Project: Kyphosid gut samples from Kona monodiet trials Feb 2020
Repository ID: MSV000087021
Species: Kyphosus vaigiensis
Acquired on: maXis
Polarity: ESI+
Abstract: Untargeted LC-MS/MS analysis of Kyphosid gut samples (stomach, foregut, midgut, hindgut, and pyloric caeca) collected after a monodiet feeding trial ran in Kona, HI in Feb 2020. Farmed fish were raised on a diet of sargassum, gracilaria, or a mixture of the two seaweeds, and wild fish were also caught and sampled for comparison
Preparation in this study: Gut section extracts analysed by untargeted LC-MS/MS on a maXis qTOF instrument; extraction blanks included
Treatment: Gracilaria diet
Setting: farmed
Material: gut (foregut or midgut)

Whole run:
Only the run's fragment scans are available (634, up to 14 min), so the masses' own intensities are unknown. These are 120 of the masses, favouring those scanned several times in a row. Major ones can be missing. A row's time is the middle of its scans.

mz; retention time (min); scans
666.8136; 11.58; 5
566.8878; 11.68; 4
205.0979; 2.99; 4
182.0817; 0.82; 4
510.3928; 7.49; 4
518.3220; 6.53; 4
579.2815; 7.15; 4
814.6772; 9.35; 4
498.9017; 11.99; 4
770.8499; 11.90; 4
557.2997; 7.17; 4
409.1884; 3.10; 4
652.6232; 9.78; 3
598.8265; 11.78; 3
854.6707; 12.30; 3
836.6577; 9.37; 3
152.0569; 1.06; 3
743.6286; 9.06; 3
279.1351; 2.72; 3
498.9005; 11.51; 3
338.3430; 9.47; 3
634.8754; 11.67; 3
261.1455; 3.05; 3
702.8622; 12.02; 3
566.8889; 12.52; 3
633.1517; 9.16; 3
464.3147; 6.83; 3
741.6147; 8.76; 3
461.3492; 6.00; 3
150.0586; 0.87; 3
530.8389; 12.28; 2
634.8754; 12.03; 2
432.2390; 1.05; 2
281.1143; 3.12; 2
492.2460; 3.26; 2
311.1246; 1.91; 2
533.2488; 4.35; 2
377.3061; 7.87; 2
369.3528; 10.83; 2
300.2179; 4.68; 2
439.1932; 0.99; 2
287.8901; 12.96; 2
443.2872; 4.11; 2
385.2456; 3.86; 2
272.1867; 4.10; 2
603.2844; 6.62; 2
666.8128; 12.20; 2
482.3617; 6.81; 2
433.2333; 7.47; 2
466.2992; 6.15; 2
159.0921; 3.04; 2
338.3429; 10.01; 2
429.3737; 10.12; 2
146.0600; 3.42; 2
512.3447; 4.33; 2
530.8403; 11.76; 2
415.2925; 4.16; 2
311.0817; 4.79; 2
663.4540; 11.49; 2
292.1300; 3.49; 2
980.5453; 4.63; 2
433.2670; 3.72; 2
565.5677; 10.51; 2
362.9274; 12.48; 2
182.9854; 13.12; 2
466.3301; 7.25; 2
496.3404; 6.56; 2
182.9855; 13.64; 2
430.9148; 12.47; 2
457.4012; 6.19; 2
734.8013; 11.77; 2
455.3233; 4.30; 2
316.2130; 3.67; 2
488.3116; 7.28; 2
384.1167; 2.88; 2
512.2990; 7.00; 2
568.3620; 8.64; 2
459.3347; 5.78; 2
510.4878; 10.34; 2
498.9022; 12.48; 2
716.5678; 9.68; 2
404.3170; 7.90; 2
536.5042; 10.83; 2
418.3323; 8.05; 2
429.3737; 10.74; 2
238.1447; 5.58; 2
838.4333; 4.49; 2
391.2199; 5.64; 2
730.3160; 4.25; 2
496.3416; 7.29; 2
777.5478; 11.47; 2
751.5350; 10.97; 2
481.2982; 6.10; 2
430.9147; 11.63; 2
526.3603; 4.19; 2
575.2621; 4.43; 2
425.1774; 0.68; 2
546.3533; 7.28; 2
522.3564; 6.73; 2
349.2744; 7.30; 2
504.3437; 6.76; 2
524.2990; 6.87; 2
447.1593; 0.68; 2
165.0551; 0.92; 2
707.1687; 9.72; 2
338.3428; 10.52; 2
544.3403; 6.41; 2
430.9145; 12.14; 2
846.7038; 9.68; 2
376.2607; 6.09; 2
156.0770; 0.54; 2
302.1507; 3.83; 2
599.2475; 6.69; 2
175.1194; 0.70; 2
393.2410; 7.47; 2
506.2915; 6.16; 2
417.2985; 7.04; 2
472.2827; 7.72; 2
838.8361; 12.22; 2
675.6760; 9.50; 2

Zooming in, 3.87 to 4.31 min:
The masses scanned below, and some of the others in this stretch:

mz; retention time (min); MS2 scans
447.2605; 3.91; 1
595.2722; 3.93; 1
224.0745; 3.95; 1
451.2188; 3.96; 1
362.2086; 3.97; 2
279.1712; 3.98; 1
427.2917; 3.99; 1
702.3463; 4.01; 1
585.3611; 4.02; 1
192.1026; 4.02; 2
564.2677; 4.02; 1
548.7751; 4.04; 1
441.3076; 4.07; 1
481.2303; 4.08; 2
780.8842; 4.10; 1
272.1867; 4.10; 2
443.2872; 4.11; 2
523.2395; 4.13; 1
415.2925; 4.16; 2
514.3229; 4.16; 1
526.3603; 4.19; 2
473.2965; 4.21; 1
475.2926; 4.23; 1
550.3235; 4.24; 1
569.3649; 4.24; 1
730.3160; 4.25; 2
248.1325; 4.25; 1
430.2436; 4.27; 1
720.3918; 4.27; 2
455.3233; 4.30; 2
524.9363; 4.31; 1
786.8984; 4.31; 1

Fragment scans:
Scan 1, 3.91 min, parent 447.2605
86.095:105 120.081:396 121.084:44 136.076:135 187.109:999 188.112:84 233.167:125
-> Ion C23H35N4O5+, likely [M+H]+ of C23H34N4O5; structure open. Class: Polypeptides.
Assigned peaks: m/z 187.109 C8H15N2O3+; m/z 136.076 C8H10NO+; m/z 120.081 C8H10N+; m/z 86.095 C5H12N+
Structure candidates for C23H34N4O5 [M+H]+, most likely first: CCC(C)C(NC(=O)C(N)Cc1ccccc1)C(=O)N1CCCC1C(=O)NC(C)C(=O)O (in silico) (7%); CC(C)CC(NC(=O)C(N)Cc1ccccc1)C(=O)N1CCCC1C(=O)NC(C)C(=O)O (in silico) (4%); not listed (89%)

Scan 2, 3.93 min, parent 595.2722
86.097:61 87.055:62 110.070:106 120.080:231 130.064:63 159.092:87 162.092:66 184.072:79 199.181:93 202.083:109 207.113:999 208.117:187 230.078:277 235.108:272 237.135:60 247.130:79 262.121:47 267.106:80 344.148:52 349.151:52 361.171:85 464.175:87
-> By mass alone: 120.080 C8H10N+, 87.055 C3H7N2O+, 86.097 C5H12N+. Formula: undetermined. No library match.

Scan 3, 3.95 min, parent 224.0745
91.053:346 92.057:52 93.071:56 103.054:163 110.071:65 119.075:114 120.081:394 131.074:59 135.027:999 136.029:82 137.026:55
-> Ion C11H14NO2S+, likely [M+H]+ of C11H13NO2S; structure open. Class: Carboxylic acids and derivatives.
Assigned peaks: m/z 135.027 C8H7S+ (loss of C3H7NO2); m/z 120.081 C8H10N+; m/z 103.054 C8H7+; m/z 91.053 C7H7+
Structure candidates for C11H13NO2S [M+H]+, most likely first: 2-benzyl-1,3-thiazolidine-4-carboxylic acid, O=C(O)C1CSC(Cc2ccccc2)N1 (48%); O=C(O)C(CS)N=CCc1ccccc1 (in silico) (4%); not listed (48%)

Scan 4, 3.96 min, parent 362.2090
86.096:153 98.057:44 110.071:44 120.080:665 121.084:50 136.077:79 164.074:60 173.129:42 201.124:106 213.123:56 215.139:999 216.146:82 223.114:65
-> [M+H]+ of C19H27N3O4; a weak lead is Phe-Pro-Val, CC(C)C(NC(=O)C1CCCN1C(=O)C(N)Cc1ccccc1)C(=O)O or something close to it. A better scan would help confirm this.
Assigned peaks: m/z 215.139 C10H19N2O3+; m/z 213.123 C10H17N2O3+; m/z 201.124 C9H17N2O3+; m/z 173.129 C8H17N2O2+; m/z 120.080 C8H10N+; m/z 110.071 C5H8N3+; m/z 86.096 C5H12N+

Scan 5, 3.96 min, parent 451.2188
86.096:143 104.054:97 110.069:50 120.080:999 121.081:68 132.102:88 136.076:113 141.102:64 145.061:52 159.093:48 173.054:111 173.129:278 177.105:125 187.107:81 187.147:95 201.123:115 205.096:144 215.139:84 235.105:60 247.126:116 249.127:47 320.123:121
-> Ion C21H31N4O7+, likely [M+H]+ of C21H30N4O7; structure open. Class: Polypeptides.
Assigned peaks: m/z 320.123 C15H18N3O5+; m/z 249.127 C18H17O+; m/z 215.139 C10H19N2O3+; m/z 205.096 C11H13N2O2+; m/z 201.123 C9H17N2O3+; m/z 187.147 C14H19+; m/z 187.107 C8H15N2O3+; m/z 145.061 C5H9N2O3+; m/z 141.102 C7H13N2O+; m/z 136.076 C8H10NO+; m/z 132.102 C6H14NO2+; m/z 120.080 C8H10N+; m/z 86.096 C5H12N+
Structure candidates for C21H30N4O7 [M+H]+, most likely first: CC(C)CC(NC(=O)C(CC(=O)O)NC(=O)CNC(=O)C(N)Cc1ccccc1)C(=O)O (in silico) (7%); CCC(C)C(NC(=O)C(CC(=O)O)NC(=O)CNC(=O)C(N)Cc1ccccc1)C(=O)O (in silico) (3%); not listed (90%)

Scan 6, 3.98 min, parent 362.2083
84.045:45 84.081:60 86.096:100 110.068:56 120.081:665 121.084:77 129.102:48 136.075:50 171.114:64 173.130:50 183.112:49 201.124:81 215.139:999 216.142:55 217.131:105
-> [M+H]+ of C19H27N3O4; a weak lead is Phe-Pro-Val, CC(C)C(NC(=O)C1CCCN1C(=O)C(N)Cc1ccccc1)C(=O)O or something close to it.
Assigned peaks: m/z 215.139 C10H19N2O3+; m/z 201.124 C9H17N2O3+; m/z 136.075 C8H10NO+; m/z 129.102 C6H13N2O+; m/z 120.081 C8H10N+; m/z 86.096 C5H12N+; m/z 84.081 C5H10N+; m/z 84.045 C4H6NO+

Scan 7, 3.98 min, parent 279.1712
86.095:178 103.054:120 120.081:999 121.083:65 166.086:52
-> [M+H]+ of C15H22N2O3; a weak lead is H-Phe-Leu-OH, CC(C)CC(NC(=O)C(N)Cc1ccccc1)C(=O)O or something close to it. Class: Carboxylic acids and derivatives.
Assigned peaks: m/z 166.086 C9H12NO2+; m/z 120.081 C8H10N+; m/z 103.054 C8H7+

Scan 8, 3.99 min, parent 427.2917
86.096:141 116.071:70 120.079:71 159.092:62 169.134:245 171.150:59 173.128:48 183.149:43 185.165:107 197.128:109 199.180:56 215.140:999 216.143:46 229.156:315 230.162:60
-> Ion C21H39N4O5+, likely [M+H]+ of C21H38N4O5; structure open. Class: Polypeptides.
Assigned peaks: m/z 229.156 C11H21N2O3+; m/z 215.140 C10H19N2O3+; m/z 199.180 C11H23N2O+; m/z 197.128 C10H17N2O2+; m/z 185.165 C10H21N2O+; m/z 183.149 C10H19N2O+; m/z 173.128 C8H17N2O2+; m/z 171.150 C9H19N2O+; m/z 169.134 C9H17N2O+; m/z 159.092 C10H11N2+; m/z 116.071 C5H10NO2+; m/z 86.096 C5H12N+
Structure candidates for C21H38N4O5 [M+H]+, most likely first: CC(C)CC(NC(=O)C(N)C(C)C)C(=O)N1CCCC1C(=O)NC(C(=O)O)C(C)C (7%); CCC(C)C(NC(=O)C(N)C(C)C)C(=O)N1CCCC1C(=O)NC(C(=O)O)C(C)C (in silico) (3%); CC(C)CC(N)C(=O)NC(C(=O)N1CCCC1C(=O)NC(C(=O)O)C(C)C)C(C)C (in silico) (3%); not listed (87%)

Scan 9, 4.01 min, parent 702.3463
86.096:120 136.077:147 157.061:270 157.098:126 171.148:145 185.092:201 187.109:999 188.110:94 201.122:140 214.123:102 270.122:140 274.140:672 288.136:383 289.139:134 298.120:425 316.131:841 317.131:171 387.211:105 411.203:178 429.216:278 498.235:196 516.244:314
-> By mass alone: 157.061 C6H9N2O3+, 86.096 C5H12N+. Formula: undetermined. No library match.

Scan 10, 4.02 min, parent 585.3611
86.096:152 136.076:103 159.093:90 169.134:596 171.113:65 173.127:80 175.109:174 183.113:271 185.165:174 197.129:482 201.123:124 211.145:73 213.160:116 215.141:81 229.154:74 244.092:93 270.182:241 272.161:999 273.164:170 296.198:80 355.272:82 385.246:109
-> Best ion formula, uncertain: C27H49N6O8+.
Assigned peaks: m/z 270.182 C13H24N3O3+; m/z 244.092 C9H14N3O5+; m/z 229.154 C11H21N2O3+; m/z 213.160 C11H21N2O2+; m/z 211.145 C11H19N2O2+; m/z 201.123 C9H17N2O3+; m/z 197.129 C10H17N2O2+; m/z 185.165 C10H21N2O+; m/z 183.113 C9H15N2O2+; m/z 171.113 C8H15N2O2+; m/z 169.134 C9H17N2O+; m/z 159.093 C10H11N2+; m/z 136.076 C8H10NO+; m/z 86.096 C5H12N+
Structure candidates for C27H48N6O8 [M+H]+, most likely first: CC(C)CC(NC(=O)CNC(=O)C(CCO)NC(=O)C(NC(=O)C(NC(=O)C1CCCN1)C(C)C)C(C)C)C(=O)O (in silico) (11%); not listed (89%)

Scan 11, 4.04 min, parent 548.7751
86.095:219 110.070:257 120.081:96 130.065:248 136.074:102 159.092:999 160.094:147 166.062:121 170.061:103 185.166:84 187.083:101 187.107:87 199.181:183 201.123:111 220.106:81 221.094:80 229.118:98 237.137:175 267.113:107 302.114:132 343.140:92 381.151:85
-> By mass alone: 159.092 C10H11N2+, 130.065 C9H8N+, 120.081 C8H10N+, 110.070 C5H8N3+. Formula: undetermined. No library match.

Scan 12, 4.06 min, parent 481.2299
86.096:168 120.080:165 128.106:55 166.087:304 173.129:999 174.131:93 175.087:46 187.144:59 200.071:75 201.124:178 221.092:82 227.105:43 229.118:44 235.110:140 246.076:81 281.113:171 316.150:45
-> Ion C22H33N4O8+, likely [M+H]+ of C22H32N4O8; structure open.
Assigned peaks: m/z 316.150 C13H22N3O6+; m/z 281.113 C13H17N2O5+; m/z 246.076 C13H12NO4+; m/z 229.118 C10H17N2O4+; m/z 221.092 C11H13N2O3+; m/z 200.071 C12H10NO2+; m/z 187.144 C9H19N2O2+; m/z 175.087 C10H11N2O+; m/z 173.129 C8H17N2O2+; m/z 166.087 C9H12NO2+; m/z 128.106 C7H14NO+; m/z 120.080 C8H10N+; m/z 86.096 C5H12N+
Structure candidates for C22H32N4O8 [M+H]+, most likely first: CC(C)CC(NC(=O)C(N)CO)C(=O)NC(CC(=O)O)C(=O)NC(Cc1ccccc1)C(=O)O (in silico) (15%); CCC(C)C(NC(=O)C(N)CO)C(=O)NC(CC(=O)O)C(=O)NC(Cc1ccccc1)C(=O)O (in silico) (5%); not listed (80%)

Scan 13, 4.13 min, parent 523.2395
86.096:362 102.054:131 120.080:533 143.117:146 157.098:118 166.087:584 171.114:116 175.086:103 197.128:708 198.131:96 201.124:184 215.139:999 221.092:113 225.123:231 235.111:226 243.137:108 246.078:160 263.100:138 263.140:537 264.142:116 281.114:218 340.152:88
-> By mass alone: 166.087 C9H12NO2+, 120.080 C8H10N+, 86.096 C5H12N+. Formula: undetermined. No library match.

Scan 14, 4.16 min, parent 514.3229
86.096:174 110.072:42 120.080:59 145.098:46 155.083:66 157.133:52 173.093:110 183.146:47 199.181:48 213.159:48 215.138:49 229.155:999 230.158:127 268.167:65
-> Ion C24H44N5O7+, likely [M+H]+ of C24H43N5O7; structure open.
Assigned peaks: m/z 229.155 C11H21N2O3+; m/z 215.138 C10H19N2O3+; m/z 213.159 C11H21N2O2+; m/z 199.181 C11H23N2O+; m/z 145.098 C6H13N2O2+; m/z 120.080 C8H10N+; m/z 110.072 C5H8N3+; m/z 86.096 C5H12N+

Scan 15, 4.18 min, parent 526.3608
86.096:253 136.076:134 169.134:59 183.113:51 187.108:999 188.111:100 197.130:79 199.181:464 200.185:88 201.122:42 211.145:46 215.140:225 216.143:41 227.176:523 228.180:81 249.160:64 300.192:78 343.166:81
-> By mass alone: 169.134 C9H17N2O+, 136.076 C8H10NO+, 86.096 C5H12N+. Formula: undetermined. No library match.

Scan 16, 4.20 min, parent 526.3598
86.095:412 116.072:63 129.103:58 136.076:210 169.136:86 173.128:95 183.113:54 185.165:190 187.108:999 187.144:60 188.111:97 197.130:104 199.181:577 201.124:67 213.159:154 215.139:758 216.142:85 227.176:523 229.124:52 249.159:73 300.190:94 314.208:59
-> By mass alone: 136.076 C8H10NO+, 129.103 C6H13N2O+. Formula: undetermined. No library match.

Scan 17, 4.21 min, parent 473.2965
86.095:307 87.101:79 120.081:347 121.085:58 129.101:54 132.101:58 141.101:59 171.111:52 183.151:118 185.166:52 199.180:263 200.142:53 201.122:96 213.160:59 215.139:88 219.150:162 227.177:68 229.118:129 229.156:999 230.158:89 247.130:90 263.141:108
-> Ion C22H41N4O7+, likely [M+H]+ of C22H40N4O7; structure open. A better scan would help confirm this.
Assigned peaks: m/z 247.130 C10H19N2O5+; m/z 229.156 C14H19N3+•; m/z 229.118 C10H17N2O4+; m/z 219.150 C13H19N2O+; m/z 215.139 C10H19N2O3+; m/z 213.160 C11H21N2O2+; m/z 199.180 C11H23N2O+; m/z 141.101 C7H13N2O+; m/z 129.101 C6H13N2O+; m/z 120.081 C8H10N+

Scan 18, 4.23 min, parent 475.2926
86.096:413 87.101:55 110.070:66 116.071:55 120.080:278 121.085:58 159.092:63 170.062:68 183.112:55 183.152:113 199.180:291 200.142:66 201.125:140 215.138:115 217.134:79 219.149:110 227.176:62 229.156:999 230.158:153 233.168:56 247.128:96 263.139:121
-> Ion C25H39N4O5+, likely [M+H]+ of C25H38N4O5; structure open.
Assigned peaks: m/z 263.139 C14H19N2O3+; m/z 247.128 C10H19N2O5+; m/z 229.156 C11H21N2O3+; m/z 227.176 C12H23N2O2+; m/z 219.149 C13H19N2O+; m/z 217.134 C13H17N2O+; m/z 215.138 C10H19N2O3+; m/z 201.125 C12H15N3+•; m/z 199.180 C11H23N2O+; m/z 159.092 C10H11N2+; m/z 120.080 C8H10N+; m/z 116.071 C5H10NO2+; m/z 86.096 C5H12N+

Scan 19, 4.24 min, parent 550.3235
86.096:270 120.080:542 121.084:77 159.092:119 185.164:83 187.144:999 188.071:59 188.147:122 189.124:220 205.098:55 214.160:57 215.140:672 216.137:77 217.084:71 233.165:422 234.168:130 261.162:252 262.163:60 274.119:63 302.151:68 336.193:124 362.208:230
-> Ion C27H44N5O7+, likely [M+H]+ of C27H43N5O7; structure open. Class: Polypeptides.
Assigned peaks: m/z 362.208 C19H28N3O4+; m/z 274.119 C14H16N3O3+; m/z 233.165 C14H21N2O+; m/z 215.140 C10H19N2O3+; m/z 214.160 C15H20N+; m/z 205.098 C11H13N2O2+; m/z 189.124 C8H17N2O3+; m/z 188.071 C11H10NO2+; m/z 187.144 C9H19N2O2+; m/z 185.164 C10H21N2O+; m/z 159.092 C10H11N2+; m/z 120.080 C8H10N+; m/z 86.096 C5H12N+

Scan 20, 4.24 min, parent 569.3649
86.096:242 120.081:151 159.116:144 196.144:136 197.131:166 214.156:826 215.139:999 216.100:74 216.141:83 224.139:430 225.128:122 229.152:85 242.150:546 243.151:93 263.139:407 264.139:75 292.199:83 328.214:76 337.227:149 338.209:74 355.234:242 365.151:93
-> Ion C27H49N6O7+, likely [M+H]+ of C27H48N6O7; structure open.
Assigned peaks: m/z 355.234 C17H31N4O4+; m/z 292.199 C11H26N5O4+; m/z 264.139 C18H18NO+; m/z 263.139 C14H19N2O3+; m/z 242.150 C11H20N3O3+; m/z 225.128 C16H17O+; m/z 224.139 C11H18N3O2+; m/z 215.139 C10H19N2O3+; m/z 196.144 C10H18N3O+; m/z 120.081 C8H10N+; m/z 86.096 C5H12N+

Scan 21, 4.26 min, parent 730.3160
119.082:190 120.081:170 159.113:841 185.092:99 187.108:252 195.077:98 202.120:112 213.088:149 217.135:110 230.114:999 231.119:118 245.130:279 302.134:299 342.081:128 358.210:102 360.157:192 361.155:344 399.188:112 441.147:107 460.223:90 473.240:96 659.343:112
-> By mass alone: 120.081 C8H10N+. Formula: undetermined. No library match.

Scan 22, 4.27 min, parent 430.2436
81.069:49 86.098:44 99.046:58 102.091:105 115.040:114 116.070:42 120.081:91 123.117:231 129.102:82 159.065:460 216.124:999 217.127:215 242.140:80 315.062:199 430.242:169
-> [M+H]+ of C21H35NO8, probably COC(=O)CCC(=O)OCCN1C(C)(C)CC(OC(=O)CCC(=O)OC)CC1(C)C.
Assigned peaks: m/z 430.242 C21H36NO8+ (precursor); m/z 242.140 C12H20NO4+; m/z 216.124 C10H18NO4+; m/z 159.065 C7H11O4+ (piece *CCOC(=O)CCC(=O)OC); m/z 123.117 C9H15+; m/z 120.081 C8H10N+; m/z 116.070 C5H10NO2+; m/z 115.040 C5H7O3+ (piece *C(=O)CCC(=O)OC); m/z 102.091 C5H12NO+
Structure candidates for C21H35NO8 [M+H]+, most likely first: COC(=O)CCC(=O)OCCN1C(C)(C)CC(OC(=O)CCC(=O)OC)CC1(C)C (77%); not listed (23%)

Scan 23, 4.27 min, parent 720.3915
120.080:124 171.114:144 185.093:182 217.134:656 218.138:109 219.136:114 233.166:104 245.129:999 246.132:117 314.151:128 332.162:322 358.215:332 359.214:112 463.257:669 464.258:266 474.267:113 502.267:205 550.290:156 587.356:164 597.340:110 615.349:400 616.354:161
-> By mass alone: 120.080 C8H10N+. Formula: undetermined. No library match.

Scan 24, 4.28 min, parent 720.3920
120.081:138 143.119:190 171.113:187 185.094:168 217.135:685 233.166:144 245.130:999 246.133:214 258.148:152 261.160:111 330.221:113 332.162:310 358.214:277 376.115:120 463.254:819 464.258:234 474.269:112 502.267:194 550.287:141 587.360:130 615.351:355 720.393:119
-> By mass alone: 120.081 C8H10N+. Formula: undetermined. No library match.

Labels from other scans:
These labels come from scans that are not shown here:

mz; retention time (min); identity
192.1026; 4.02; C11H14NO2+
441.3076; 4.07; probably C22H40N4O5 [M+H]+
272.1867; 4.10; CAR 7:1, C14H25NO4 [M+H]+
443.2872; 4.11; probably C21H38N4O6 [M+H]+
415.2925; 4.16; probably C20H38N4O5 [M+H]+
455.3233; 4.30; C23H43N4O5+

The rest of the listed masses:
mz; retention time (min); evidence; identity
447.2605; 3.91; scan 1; probably C23H34N4O5 [M+H]+
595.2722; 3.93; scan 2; unassigned
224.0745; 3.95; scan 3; probably C11H13NO2S [M+H]+
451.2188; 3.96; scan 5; probably C21H30N4O7 [M+H]+
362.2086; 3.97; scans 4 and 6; tentatively Phe-Pro-Val or an isomer, C19H27N3O4 [M+H]+
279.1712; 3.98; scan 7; tentatively H-Phe-Leu-OH or an isomer, C15H22N2O3 [M+H]+
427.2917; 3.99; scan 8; probably C21H38N4O5 [M+H]+
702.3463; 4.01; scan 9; unassigned
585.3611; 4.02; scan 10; tentatively C27H49N6O8+
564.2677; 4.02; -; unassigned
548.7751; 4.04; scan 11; unassigned
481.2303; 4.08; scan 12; probably C22H32N4O8 [M+H]+
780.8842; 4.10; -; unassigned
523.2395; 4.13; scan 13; unassigned
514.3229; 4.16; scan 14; probably C24H43N5O7 [M+H]+
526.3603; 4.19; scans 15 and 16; unassigned
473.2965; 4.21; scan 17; probably C22H40N4O7 [M+H]+
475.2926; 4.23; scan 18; probably C25H38N4O5 [M+H]+
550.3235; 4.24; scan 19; probably C27H43N5O7 [M+H]+
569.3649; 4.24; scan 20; probably C27H48N6O7 [M+H]+
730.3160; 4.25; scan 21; unassigned
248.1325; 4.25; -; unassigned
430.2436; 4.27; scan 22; likely COC(=O)CCC(=O)OCCN1C(C)(C)CC(OC(=O)CCC(=O)OC)CC1(C)C, C21H35NO8 [M+H]+, usually a lab contaminant
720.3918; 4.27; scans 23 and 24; unassigned
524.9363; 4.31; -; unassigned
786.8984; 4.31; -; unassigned